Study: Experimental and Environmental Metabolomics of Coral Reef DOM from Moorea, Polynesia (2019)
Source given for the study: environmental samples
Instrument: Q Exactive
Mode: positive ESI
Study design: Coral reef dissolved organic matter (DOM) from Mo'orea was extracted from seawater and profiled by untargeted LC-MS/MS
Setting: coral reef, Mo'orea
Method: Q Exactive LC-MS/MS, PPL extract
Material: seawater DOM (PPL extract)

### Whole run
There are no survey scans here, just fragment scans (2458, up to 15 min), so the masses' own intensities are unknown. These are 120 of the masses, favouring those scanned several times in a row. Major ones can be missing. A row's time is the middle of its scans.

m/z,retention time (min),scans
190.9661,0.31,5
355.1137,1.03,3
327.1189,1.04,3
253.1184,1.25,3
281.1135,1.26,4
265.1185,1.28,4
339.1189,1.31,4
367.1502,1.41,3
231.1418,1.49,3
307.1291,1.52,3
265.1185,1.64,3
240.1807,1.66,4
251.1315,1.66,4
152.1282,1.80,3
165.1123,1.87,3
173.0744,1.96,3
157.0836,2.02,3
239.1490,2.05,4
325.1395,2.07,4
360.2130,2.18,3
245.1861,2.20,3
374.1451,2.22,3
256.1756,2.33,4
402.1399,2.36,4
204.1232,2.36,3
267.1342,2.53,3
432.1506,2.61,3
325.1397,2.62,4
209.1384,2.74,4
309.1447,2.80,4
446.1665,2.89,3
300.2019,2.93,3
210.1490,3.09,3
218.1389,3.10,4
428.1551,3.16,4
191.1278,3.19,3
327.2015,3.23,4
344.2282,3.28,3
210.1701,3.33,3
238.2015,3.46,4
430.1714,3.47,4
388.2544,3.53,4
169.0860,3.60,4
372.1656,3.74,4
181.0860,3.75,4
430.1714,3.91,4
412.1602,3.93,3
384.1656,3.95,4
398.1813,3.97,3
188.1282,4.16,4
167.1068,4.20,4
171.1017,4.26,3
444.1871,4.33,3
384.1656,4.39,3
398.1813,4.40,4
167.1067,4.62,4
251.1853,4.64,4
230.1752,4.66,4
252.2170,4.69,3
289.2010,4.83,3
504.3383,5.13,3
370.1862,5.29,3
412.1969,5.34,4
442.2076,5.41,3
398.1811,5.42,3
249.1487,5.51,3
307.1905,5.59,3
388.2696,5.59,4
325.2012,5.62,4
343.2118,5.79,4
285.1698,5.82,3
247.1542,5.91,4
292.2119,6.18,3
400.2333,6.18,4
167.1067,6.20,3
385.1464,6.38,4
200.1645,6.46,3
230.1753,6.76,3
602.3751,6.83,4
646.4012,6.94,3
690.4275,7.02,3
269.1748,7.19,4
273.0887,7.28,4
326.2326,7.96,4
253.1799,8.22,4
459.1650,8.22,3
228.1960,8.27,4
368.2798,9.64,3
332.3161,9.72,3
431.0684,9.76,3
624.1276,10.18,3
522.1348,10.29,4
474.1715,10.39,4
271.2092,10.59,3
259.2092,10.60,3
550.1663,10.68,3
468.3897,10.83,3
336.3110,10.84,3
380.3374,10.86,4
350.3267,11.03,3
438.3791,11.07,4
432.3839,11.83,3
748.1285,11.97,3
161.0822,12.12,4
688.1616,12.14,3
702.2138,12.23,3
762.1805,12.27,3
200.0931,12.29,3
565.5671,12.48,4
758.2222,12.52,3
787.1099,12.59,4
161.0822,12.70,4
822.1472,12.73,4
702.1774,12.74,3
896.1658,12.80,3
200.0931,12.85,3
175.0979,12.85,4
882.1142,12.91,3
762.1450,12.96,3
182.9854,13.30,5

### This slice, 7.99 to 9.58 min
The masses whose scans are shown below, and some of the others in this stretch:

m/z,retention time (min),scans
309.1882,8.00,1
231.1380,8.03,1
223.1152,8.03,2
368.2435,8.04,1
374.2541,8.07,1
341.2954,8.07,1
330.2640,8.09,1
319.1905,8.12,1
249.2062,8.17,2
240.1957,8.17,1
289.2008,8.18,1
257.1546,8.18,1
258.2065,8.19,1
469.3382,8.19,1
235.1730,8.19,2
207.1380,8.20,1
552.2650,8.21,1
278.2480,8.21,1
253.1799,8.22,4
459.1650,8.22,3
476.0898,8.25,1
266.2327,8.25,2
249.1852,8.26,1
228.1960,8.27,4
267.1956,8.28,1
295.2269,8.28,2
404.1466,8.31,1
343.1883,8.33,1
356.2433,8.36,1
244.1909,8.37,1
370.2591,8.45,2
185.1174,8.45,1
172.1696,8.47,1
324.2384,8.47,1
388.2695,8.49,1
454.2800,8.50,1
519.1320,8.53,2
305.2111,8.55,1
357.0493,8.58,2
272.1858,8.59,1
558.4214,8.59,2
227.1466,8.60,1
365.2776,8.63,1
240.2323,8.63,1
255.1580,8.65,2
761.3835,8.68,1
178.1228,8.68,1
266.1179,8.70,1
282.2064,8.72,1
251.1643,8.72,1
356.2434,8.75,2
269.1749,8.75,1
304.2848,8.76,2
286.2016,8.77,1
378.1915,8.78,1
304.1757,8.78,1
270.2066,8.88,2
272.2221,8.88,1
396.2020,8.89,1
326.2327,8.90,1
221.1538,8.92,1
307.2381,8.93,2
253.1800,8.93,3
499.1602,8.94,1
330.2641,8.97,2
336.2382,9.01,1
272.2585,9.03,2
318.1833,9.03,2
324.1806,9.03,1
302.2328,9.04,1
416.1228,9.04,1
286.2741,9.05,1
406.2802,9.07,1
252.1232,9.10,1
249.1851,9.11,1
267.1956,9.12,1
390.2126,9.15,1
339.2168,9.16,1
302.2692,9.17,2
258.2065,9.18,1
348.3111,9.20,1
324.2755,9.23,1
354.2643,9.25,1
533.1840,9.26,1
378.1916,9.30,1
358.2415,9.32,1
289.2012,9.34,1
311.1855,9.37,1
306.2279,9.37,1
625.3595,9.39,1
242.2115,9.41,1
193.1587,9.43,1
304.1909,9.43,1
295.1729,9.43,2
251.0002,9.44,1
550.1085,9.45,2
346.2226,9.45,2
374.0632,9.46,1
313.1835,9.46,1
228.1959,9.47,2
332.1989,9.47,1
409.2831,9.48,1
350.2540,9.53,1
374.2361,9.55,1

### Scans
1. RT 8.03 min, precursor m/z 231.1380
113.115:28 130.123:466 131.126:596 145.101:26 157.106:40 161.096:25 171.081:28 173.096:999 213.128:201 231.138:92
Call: The ion is C15H19O2+.
Assigned peaks:
173.096: C12H13O+ (loss of C3H6O)
213.128: C15H17O+ (loss of H2O)
231.138: C15H19O2+ precursor

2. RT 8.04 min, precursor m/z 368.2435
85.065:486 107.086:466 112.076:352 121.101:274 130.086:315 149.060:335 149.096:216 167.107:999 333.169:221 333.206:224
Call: The ion is C20H34NO5+.
Assigned peaks:
85.065: C5H9O+
107.086: C8H11+
121.101: C9H13+
149.060: C9H9O2+
149.096: C10H13O+
167.107: C10H15O2+
333.206: C20H29O4+ (loss of H2O + NH3)

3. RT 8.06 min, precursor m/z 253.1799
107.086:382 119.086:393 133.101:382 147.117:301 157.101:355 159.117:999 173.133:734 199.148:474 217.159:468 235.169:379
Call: The ion is C15H25O3+.
Assigned peaks:
107.086: C8H11+
119.086: C9H11+
133.101: C10H13+
147.117: C11H15+
157.101: C12H13+
159.117: C12H15+
173.133: C13H17+
199.148: C15H19+ (loss of 3 H2O)
217.159: C15H21O+ (loss of 2 H2O)
235.169: C15H23O2+ (loss of H2O)

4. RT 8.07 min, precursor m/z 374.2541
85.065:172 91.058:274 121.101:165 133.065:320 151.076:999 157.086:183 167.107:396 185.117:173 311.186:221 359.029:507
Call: Ion C19H36NO6+, likely [M+NH4]+ of C19H32O6; structure open.
Assigned peaks:
85.065: C5H9O+
121.101: C9H13+
133.065: C9H9O+
151.076: C9H11O2+
157.086: C8H13O3+
167.107: C10H15O2+
185.117: C10H17O3+
311.186: C17H27O5+

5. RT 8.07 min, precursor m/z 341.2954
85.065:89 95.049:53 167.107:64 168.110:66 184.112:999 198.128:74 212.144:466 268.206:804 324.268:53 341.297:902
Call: The ion is C23H37N2+.
Assigned peaks:
184.112: C13H14N+
198.128: C14H16N+
212.144: C15H18N+
268.206: C19H26N+ (loss of C4H11N)
324.268: C23H34N+ (loss of NH3)
341.297: C23H37N2+ precursor

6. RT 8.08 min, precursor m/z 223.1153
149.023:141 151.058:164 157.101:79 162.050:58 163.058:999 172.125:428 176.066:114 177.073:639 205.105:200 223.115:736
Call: The ion is C13H19OS+. Likely class: Thiophenols.
Assigned peaks:
151.058: C9H11S+ (loss of C4H8O)
157.101: C12H13+
163.058: C10H11S+ (loss of C3H8O)
172.125: C13H16+•
176.066: C11H12S+•
177.073: C11H13S+ (loss of C2H6O)
205.105: C13H17S+ (loss of H2O)
223.115: C13H19OS+ precursor

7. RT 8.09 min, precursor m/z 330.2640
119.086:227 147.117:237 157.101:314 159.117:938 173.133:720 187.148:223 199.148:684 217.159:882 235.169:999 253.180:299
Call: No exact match. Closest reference: 12-Hydroxy-6-epi-albrassitriol, CC1(C)CCCC2(C)C1C(O)C=C(CO)C2(O)CO ([M+NH4]+ 288.2169), shifted by +42.0470 (+C3H6). So [M+NH4]+ of C18H32O4. The scaffold is a hypothesis.
Assigned peaks:
119.086: C9H11+
147.117: C11H15+
157.101: C12H13+
159.117: C12H15+
173.133: C13H17+
199.148: C15H19+
217.159: C15H21O+
235.169: C15H23O2+

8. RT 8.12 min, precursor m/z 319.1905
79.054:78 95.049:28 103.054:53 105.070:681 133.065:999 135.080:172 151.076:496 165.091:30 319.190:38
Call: The ion is C19H27O4+.
Assigned peaks:
79.054: C6H7+
103.054: C8H7+
105.070: C8H9+
133.065: C9H9O+
135.080: C9H11O+
151.076: C9H11O2+
319.190: C19H27O4+ precursor

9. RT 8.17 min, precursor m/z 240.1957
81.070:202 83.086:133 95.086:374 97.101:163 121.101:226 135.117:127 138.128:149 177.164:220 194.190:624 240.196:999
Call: The ion is C14H26NO2+.
Assigned peaks:
81.070: C6H9+
83.086: C6H11+
95.086: C7H11+
97.101: C7H13+
121.101: C9H13+
135.117: C10H15+
138.128: C9H16N+
177.164: C13H21+ (loss of CH5NO2)
194.190: C13H24N+ (loss of CH2O2)
240.196: C14H26NO2+ precursor

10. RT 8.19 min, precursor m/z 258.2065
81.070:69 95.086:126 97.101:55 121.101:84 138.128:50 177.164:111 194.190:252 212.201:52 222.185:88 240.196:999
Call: Ion C14H28NO3+, likely [M+H]+ of C14H27NO3; structure open. Likely class: Fatty Acyls.
Chance of each structure for C14H27NO3 [M+H]+:
0.12 14-amino-14-oxotetradecanoic acid, NC(=O)CCCCCCCCCCCCC(=O)O (in silico)
0.06 14-amino-7-oxotetradecanoic acid, NCCCCCCCC(=O)CCCCCC(=O)O
0.82 something else
Assigned peaks:
81.070: C6H9+
95.086: C7H11+
97.101: C7H13+
121.101: C9H13+
138.128: C9H16N+
177.164: C13H21+
194.190: C13H24N+ (loss of CH2O2 + H2O)
212.201: C13H26NO+ (loss of CH2O2)
222.185: C14H24NO+ (loss of 2 H2O)
240.196: C14H26NO2+ (loss of H2O)

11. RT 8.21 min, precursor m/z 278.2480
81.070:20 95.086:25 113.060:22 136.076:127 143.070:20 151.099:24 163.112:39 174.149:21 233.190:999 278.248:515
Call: Ion C18H32NO+, likely [M+H]+ of C18H31NO; structure open. Likely class: Benzene and substituted derivatives.
Assigned peaks:
136.076: C8H10NO+
233.190: C16H25O+ (loss of C2H7N)
278.248: C18H32NO+ precursor

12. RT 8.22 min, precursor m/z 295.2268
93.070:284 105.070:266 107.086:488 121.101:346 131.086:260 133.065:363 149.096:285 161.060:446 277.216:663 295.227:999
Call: The ion is C18H31O3+.
Assigned peaks:
93.070: C7H9+
105.070: C8H9+
107.086: C8H11+
121.101: C9H13+
131.086: C10H11+
133.065: C9H9O+
149.096: C10H13O+
277.216: C18H29O2+ (loss of H2O)
295.227: C18H31O3+ precursor

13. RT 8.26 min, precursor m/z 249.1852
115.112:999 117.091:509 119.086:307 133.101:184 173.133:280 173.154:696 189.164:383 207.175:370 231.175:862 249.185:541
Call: The ion is C16H25O2+.
Assigned peaks:
115.112: C7H15O+
117.091: C6H13O2+
119.086: C9H11+
133.101: C10H13+
173.133: C13H17+ (loss of C3H8O2)
173.154: C10H21O2+ (loss of C6H4)
189.164: C14H21+ (loss of C2H4O2)
207.175: C14H23O+ (loss of C2H2O)
231.175: C16H23O+ (loss of H2O)
249.185: C16H25O2+ precursor

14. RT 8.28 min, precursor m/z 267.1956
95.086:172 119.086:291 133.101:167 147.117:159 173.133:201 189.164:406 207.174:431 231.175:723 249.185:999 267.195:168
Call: Ion C16H27O3+, likely [M+H]+ of C16H26O3; structure open.
Assigned peaks:
95.086: C7H11+
119.086: C9H11+
133.101: C10H13+
147.117: C11H15+
173.133: C13H17+
189.164: C14H21+ (loss of C2H6O3)
207.174: C14H23O+ (loss of C2H4O2)
231.175: C16H23O+ (loss of 2 H2O)
249.185: C16H25O2+ (loss of H2O)
267.195: C16H27O3+ precursor

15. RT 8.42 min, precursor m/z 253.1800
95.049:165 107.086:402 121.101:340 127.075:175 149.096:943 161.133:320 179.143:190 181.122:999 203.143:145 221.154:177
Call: Ion C15H25O3+, likely [M+H]+ of C15H24O3; structure open.
Assigned peaks:
95.049: C6H7O+
107.086: C8H11+
121.101: C9H13+
127.075: C7H11O2+
149.096: C10H13O+
161.133: C12H17+ (loss of C3H8O3)
179.143: C12H19O+ (loss of C3H6O2)
181.122: C11H17O2+ (loss of C4H8O)
203.143: C14H19O+
221.154: C14H21O2+ (loss of CH4O)

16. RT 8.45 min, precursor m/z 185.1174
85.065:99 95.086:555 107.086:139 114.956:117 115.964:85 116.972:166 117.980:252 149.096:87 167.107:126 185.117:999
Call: The ion is C10H17O3+.
Assigned peaks:
85.065: C5H9O+
95.086: C7H11+ (loss of C3H6O3)
107.086: C8H11+ (loss of C2H6O3)
149.096: C10H13O+ (loss of 2 H2O)
167.107: C10H15O2+ (loss of H2O)
185.117: C10H17O3+ precursor

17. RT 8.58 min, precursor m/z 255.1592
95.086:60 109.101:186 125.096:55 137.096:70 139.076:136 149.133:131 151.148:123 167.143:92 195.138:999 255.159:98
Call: The ion is C14H23O4+.
Assigned peaks:
95.086: C7H11+
109.101: C8H13+
125.096: C8H13O+
137.096: C9H13O+
139.076: C8H11O2+
149.133: C11H17+
151.148: C11H19+
167.143: C11H19O+ (loss of C3H4O3)
195.138: C12H19O2+ (loss of C2H4O2)
255.159: C14H23O4+ precursor

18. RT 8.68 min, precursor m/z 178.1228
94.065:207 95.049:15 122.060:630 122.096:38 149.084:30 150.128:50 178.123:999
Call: Ion C11H16NO+, likely [M+H]+ of C11H15NO; structure open. Likely class: Benzene and substituted derivatives.
Assigned peaks:
94.065: C6H8N+ (loss of C5H8O)
122.060: C7H8NO+ (loss of C4H8)
122.096: C8H12N+ (loss of C3H4O)
150.128: C10H16N+ (loss of CO)
178.123: C11H16NO+ precursor

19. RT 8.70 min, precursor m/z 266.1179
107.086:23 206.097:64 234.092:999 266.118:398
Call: Ion formula probably C17H16NO2+.
Assigned peaks:
206.097: C15H12N+ (loss of C2H4O2)
234.092: C16H12NO+ (loss of CH4O)
266.118: C17H16NO2+ precursor

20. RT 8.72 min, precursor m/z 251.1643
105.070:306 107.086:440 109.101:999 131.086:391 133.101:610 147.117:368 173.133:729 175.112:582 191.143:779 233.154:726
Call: The ion is C15H23O3+.
Assigned peaks:
105.070: C8H9+
107.086: C8H11+
109.101: C8H13+
131.086: C10H11+
133.101: C10H13+
147.117: C11H15+
173.133: C13H17+ (loss of C2H6O3)
175.112: C12H15O+ (loss of C3H8O2)
191.143: C13H19O+ (loss of C2H4O2)
233.154: C15H21O2+ (loss of H2O)

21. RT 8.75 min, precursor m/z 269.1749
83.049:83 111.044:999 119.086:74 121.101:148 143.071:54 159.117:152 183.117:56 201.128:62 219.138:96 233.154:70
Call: Ion C15H25O4+, likely [M+H]+ of C15H24O4; structure open.
Assigned peaks:
83.049: C5H7O+
111.044: C6H7O2+
119.086: C9H11+
121.101: C9H13+
143.071: C7H11O3+
159.117: C12H15+
183.117: C14H15+
201.128: C14H17O+
219.138: C14H19O2+
233.154: C15H21O2+ (loss of 2 H2O)

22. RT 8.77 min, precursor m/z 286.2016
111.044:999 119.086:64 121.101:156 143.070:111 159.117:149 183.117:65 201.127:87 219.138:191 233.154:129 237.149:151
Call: Appears at about the same time as scan 21, and the two masses fit one molecule, C15H24O4, as [M+H]+ there and [M+NH4]+ here. The ion is then C15H28NO4+.
Assigned peaks:
111.044: C6H7O2+
119.086: C9H11+
121.101: C9H13+
143.070: C7H11O3+
159.117: C12H15+
183.117: C14H15+
201.127: C14H17O+
219.138: C14H19O2+
233.154: C15H21O2+ (loss of 2 H2O + NH3)
237.149: C14H21O3+

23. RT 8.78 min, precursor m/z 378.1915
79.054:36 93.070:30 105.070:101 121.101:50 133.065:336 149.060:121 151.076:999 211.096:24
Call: The ion is C20H28NO6+.
Assigned peaks:
105.070: C8H9+
121.101: C9H13+
133.065: C9H9O+
149.060: C9H9O2+
151.076: C9H11O2+

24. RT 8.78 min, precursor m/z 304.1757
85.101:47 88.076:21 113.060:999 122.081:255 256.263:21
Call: The ion is C14H26NO6+. Likely class: Carboxylic acids and derivatives.
Assigned peaks:
85.101: C6H13+
113.060: C6H9O2+

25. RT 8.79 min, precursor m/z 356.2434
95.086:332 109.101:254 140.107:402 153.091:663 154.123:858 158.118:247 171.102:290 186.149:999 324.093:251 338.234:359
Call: Ion C19H34NO5+, likely [M+H]+ of C19H33NO5; structure open.
Assigned peaks:
95.086: C7H11+
109.101: C8H13+
140.107: C8H14NO+
153.091: C9H13O2+
154.123: C9H16NO+
158.118: C8H16NO2+
171.102: C9H15O3+
186.149: C10H20NO2+
338.234: C19H32NO4+ (loss of H2O)

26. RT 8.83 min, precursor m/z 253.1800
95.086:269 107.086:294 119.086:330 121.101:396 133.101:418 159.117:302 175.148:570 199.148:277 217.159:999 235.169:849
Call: The ion is C15H25O3+.
Assigned peaks:
95.086: C7H11+
107.086: C8H11+
119.086: C9H11+
121.101: C9H13+
133.101: C10H13+
159.117: C12H15+
175.148: C13H19+ (loss of C2H6O3)
199.148: C15H19+ (loss of 3 H2O)
217.159: C15H21O+ (loss of 2 H2O)
235.169: C15H23O2+ (loss of H2O)

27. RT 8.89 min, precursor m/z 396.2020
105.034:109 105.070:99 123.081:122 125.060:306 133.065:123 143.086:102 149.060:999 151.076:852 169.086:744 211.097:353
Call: Ion C20H30NO7+, likely [M+NH4]+ of C20H26O7; structure open.
Assigned peaks:
105.034: C7H5O+
105.070: C8H9+
123.081: C8H11O+
125.060: C7H9O2+
133.065: C9H9O+
143.086: C11H11+
149.060: C9H9O2+
151.076: C9H11O2+
169.086: C9H13O3+
211.097: C11H15O4+

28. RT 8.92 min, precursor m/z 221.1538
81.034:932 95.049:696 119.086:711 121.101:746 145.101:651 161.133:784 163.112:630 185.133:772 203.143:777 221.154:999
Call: The ion is C14H21O2+.
Assigned peaks:
81.034: C5H5O+
95.049: C6H7O+
119.086: C9H11+
121.101: C9H13+
145.101: C11H13+ (loss of C3H8O2)
161.133: C12H17+ (loss of C2H4O2)
163.112: C11H15O+ (loss of C3H6O)
185.133: C14H17+ (loss of 2 H2O)
203.143: C14H19O+ (loss of H2O)
221.154: C14H21O2+ precursor

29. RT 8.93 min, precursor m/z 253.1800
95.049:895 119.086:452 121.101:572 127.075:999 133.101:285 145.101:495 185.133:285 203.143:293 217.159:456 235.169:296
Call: The ion is C15H25O3+.
Assigned peaks:
95.049: C6H7O+
119.086: C9H11+
121.101: C9H13+
127.075: C7H11O2+
133.101: C10H13+
185.133: C14H17+
203.143: C14H19O+
217.159: C15H21O+ (loss of 2 H2O)
235.169: C15H23O2+ (loss of H2O)

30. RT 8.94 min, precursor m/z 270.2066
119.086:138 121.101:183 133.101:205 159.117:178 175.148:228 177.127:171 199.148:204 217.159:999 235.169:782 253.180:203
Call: Ion C15H28NO3+, likely [M+NH4]+ of C15H24O3; structure open.
Assigned peaks:
119.086: C9H11+
121.101: C9H13+
133.101: C10H13+
159.117: C12H15+
175.148: C13H19+
177.127: C12H17O+
199.148: C15H19+
217.159: C15H21O+ (loss of 2 H2O + NH3)
235.169: C15H23O2+ (loss of H2O + NH3)
253.180: C15H25O3+ (loss of NH3)

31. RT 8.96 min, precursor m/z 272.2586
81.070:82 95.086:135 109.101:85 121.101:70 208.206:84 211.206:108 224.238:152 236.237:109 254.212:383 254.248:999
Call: Ion C16H34NO2+, likely [M+H]+ of C16H33NO2; structure open.
Assigned peaks:
81.070: C6H9+
95.086: C7H11+
109.101: C8H13+
121.101: C9H13+
208.206: C14H26N+
211.206: C14H27O+ (loss of C2H7NO)
224.238: C15H30N+ (loss of CH4O2)
236.237: C16H30N+ (loss of 2 H2O)
254.248: C16H32NO+ (loss of H2O)

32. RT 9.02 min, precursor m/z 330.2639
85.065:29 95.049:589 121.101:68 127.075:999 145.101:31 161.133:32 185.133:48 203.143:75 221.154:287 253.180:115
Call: Ion C18H36NO4+, likely [M+NH4]+ of C18H32O4; structure open.
Assigned peaks:
95.049: C6H7O+
121.101: C9H13+
127.075: C7H11O2+
253.180: C15H25O3+

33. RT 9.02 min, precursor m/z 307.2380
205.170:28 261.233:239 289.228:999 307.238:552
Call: The ion is C18H31N2O2+.
Assigned peaks:
261.233: C17H29N2+ (loss of CH2O2)
289.228: C18H29N2O+ (loss of H2O)
307.238: C18H31N2O2+ precursor

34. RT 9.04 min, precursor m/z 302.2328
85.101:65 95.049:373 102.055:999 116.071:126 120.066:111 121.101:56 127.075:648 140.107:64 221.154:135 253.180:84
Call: The ion is C16H32NO4+.
Assigned peaks:
85.101: C6H13+
95.049: C6H7O+
102.055: C4H8NO2+
116.071: C5H10NO2+
120.066: C4H10NO3+
121.101: C9H13+
127.075: C7H11O2+
140.107: C8H14NO+
221.154: C14H21O2+
253.180: C15H25O3+

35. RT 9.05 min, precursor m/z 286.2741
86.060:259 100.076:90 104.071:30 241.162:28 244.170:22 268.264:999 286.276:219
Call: Ion C17H36NO2+, likely [M+H]+ of C17H35NO2; structure open.
Assigned peaks:
86.060: C4H8NO+
100.076: C5H10NO+
268.264: C17H34NO+ (loss of H2O)
286.276: C17H36NO2+ precursor

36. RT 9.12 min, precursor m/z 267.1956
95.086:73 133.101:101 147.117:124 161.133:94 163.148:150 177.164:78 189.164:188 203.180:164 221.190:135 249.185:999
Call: Ion C16H27O3+, likely [M+H]+ of C16H26O3; structure open.
Assigned peaks:
95.086: C7H11+
133.101: C10H13+
147.117: C11H15+
161.133: C12H17+
163.148: C12H19+
177.164: C13H21+ (loss of C3H6O3)
189.164: C14H21+ (loss of C2H6O3)
203.180: C15H23+ (loss of CH2O2 + H2O)
221.190: C15H25O+ (loss of CH2O2)
249.185: C16H25O2+ (loss of H2O)

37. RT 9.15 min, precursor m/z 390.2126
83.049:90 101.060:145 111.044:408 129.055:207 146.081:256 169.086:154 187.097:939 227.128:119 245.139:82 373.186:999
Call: The ion is C18H32NO8+. Likely class: Carboxylic acids and derivatives.
Assigned peaks:
83.049: C5H7O+
101.060: C5H9O2+
111.044: C6H7O2+
129.055: C6H9O3+
169.086: C9H13O3+
187.097: C9H15O4+
227.128: C12H19O4+
245.139: C12H21O5+
373.186: C18H29O8+ (loss of NH3)

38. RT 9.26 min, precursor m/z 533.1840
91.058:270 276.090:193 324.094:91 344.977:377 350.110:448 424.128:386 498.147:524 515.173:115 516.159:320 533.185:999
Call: Mass differences fit H2O to 515.173, H2O + NH3 to 498.147. No confident formula. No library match.

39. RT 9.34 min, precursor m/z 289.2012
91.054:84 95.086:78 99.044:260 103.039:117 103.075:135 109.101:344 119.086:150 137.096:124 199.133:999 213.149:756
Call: Ion C15H29O5+, likely [M+H]+ of C15H28O5; structure open.
Assigned peaks:
91.054: C7H7+
95.086: C7H11+
99.044: C5H7O2+
103.039: C4H7O3+
103.075: C5H11O2+
109.101: C8H13+
119.086: C9H11+
137.096: C9H13O+
199.133: C11H19O3+ (loss of C4H10O2)
213.149: C12H21O3+ (loss of C3H8O2)

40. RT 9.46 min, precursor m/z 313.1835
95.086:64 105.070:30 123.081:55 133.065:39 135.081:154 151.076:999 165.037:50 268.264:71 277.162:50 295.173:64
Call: Ion formula probably C17H29O3S+.
Assigned peaks:
95.086: C7H11+
123.081: C8H11O+
135.081: C9H11O+
151.076: C9H11O2+
165.037: C9H9OS+
277.162: C17H25OS+ (loss of 2 H2O)
295.173: C17H27O2S+ (loss of H2O)

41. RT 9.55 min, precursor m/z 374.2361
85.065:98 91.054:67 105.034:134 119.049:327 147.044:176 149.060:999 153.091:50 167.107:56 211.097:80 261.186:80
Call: Level 4: C19H35NO4S | [M+H]+.
Assigned peaks:
85.065: C5H9O+
91.054: C7H7+
105.034: C7H5O+
119.049: C8H7O+
147.044: C9H7O2+
149.060: C9H9O2+
153.091: C9H13O2+
167.107: C10H15O2+
211.097: C11H15O4+
261.186: C17H25O2+

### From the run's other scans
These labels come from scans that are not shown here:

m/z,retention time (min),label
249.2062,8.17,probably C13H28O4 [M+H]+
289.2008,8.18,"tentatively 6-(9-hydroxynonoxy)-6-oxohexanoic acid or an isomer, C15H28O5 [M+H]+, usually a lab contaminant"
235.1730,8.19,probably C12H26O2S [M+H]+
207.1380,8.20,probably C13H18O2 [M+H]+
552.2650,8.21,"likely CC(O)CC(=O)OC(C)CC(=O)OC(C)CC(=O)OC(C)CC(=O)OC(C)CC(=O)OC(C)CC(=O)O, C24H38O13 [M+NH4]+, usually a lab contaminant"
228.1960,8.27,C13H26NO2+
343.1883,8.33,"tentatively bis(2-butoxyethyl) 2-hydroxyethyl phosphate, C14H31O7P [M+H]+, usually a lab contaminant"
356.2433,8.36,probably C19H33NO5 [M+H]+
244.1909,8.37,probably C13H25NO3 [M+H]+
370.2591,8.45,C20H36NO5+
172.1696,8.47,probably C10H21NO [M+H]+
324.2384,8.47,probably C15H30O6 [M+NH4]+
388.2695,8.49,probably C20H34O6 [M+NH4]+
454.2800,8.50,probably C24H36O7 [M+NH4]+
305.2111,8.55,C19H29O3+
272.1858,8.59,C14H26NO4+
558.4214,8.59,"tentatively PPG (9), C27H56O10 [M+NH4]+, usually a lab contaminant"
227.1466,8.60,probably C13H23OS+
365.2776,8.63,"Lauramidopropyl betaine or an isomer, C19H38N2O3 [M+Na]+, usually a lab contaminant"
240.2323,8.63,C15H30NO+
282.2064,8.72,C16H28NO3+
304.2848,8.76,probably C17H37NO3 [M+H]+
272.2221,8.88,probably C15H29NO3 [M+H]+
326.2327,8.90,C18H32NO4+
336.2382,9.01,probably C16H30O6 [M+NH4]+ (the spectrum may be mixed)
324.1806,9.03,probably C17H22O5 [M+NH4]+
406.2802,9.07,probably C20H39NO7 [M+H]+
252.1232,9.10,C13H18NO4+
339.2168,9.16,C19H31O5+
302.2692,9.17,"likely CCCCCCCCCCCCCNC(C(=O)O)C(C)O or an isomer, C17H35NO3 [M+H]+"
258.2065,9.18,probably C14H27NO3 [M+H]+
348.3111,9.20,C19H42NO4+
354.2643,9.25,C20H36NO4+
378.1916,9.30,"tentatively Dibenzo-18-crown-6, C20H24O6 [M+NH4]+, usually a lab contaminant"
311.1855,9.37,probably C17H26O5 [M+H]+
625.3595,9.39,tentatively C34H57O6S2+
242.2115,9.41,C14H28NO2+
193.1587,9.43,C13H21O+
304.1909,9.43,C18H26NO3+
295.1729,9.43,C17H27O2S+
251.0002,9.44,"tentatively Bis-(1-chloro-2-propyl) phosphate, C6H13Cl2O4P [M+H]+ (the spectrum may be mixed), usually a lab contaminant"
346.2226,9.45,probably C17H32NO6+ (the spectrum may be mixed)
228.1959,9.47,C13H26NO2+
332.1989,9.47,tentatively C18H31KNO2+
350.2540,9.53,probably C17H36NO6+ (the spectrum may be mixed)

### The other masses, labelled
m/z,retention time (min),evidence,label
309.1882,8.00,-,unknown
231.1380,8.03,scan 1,C15H19O2+
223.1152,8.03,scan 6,C13H19OS+
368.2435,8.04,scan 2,C20H34NO5+
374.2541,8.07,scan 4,probably C19H32O6 [M+NH4]+
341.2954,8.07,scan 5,C23H37N2+
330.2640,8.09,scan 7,probably C18H32O4 [M+NH4]+
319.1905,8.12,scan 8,C19H27O4+
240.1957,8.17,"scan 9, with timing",probably [M+H-H2O]+ of the molecule that gives 258.2065 (C14H27NO3)
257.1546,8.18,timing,probably [M+Na]+ of the molecule that gives 235.1730 (C12H26O2S)
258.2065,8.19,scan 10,probably C14H27NO3 [M+H]+
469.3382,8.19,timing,probably [2M+H]+ of the molecule that gives 235.1730 (C12H26O2S)
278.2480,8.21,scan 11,probably C18H31NO [M+H]+
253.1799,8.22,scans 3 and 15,probably C15H24O3 [M+H]+
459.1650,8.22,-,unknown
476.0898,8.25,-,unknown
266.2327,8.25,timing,probably [M+NH4]+ of the molecule that gives 249.2062 (C13H28O4)
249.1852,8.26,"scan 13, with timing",probably [M+H-H2O]+ of the molecule that gives 267.1956 (C16H26O3)
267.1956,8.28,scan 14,probably C16H26O3 [M+H]+
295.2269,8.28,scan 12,C18H31O3+
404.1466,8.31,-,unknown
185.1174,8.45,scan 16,C10H17O3+
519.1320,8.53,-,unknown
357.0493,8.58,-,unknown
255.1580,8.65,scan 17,C14H23O4+
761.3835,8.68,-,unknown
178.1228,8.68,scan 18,probably C11H15NO [M+H]+
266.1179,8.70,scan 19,tentatively C17H16NO2+
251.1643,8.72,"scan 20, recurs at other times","C15H23O3+ (perhaps background, or a peak's tail)"
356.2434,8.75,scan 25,probably C19H33NO5 [M+H]+
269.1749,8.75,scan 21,probably C15H24O4 [M+H]+
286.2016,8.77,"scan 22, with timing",probably [M+NH4]+ of the molecule that gives 269.1749 (C15H24O4)
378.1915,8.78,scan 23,C20H28NO6+
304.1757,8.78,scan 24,C14H26NO6+
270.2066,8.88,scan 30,probably C15H24O3 [M+NH4]+
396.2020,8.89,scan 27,probably C20H26O7 [M+NH4]+
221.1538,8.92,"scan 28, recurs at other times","C14H21O2+ (perhaps background, or a peak's tail)"
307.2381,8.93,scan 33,C18H31N2O2+
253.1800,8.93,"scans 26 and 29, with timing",probably [M+H]+ of the molecule that gives 270.2066 (C15H24O3)
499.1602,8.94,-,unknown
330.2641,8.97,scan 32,probably C18H32O4 [M+NH4]+
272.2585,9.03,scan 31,probably C16H33NO2 [M+H]+
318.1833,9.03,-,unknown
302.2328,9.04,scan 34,C16H32NO4+
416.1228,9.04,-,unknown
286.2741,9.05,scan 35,probably C17H35NO2 [M+H]+
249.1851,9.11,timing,probably [M+H-H2O]+ of the molecule that gives 267.1956 (C16H26O3)
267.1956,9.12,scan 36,probably C16H26O3 [M+H]+
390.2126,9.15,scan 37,C18H32NO8+
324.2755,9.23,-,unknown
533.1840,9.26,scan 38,unknown
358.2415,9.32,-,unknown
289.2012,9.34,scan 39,probably C15H28O5 [M+H]+
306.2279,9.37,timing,probably [M+NH4]+ of the molecule that gives 289.2012 (C15H28O5)
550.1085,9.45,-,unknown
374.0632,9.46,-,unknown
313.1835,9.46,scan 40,tentatively C17H29O3S+
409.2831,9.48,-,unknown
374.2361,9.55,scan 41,probably C19H35NO4S [M+H]+

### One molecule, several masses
- At 8.17 min, 2 masses probably come from one molecule, C13H28O4: 249.2062 [M+H]+ and 266.2327 [M+NH4]+.
- At 8.19 min, 2 masses probably come from one molecule, C14H27NO3: 258.2065 [M+H]+ and 240.1957 [M+H-H2O]+.
- At 8.19 min, 3 masses probably come from one molecule, C12H26O2S: 235.1730 [M+H]+, 257.1546 [M+Na]+ and 469.3382 [2M+H]+.
- At 8.28 min, 2 masses probably come from one molecule, C16H26O3: 267.1956 [M+H]+ and 249.1852 [M+H-H2O]+.
- At 8.75 min, 2 masses probably come from one molecule, C15H24O4: 269.1749 [M+H]+ and 286.2016 [M+NH4]+.
- At 8.88 min, 2 masses probably come from one molecule, C15H24O3: 270.2066 [M+NH4]+ and 253.1800 [M+H]+.
- At 9.12 min, 2 masses probably come from one molecule, C16H26O3: 267.1956 [M+H]+ and 249.1851 [M+H-H2O]+.
- At 9.34 min, 2 masses probably come from one molecule, C15H28O5: 289.2012 [M+H]+ and 306.2279 [M+NH4]+.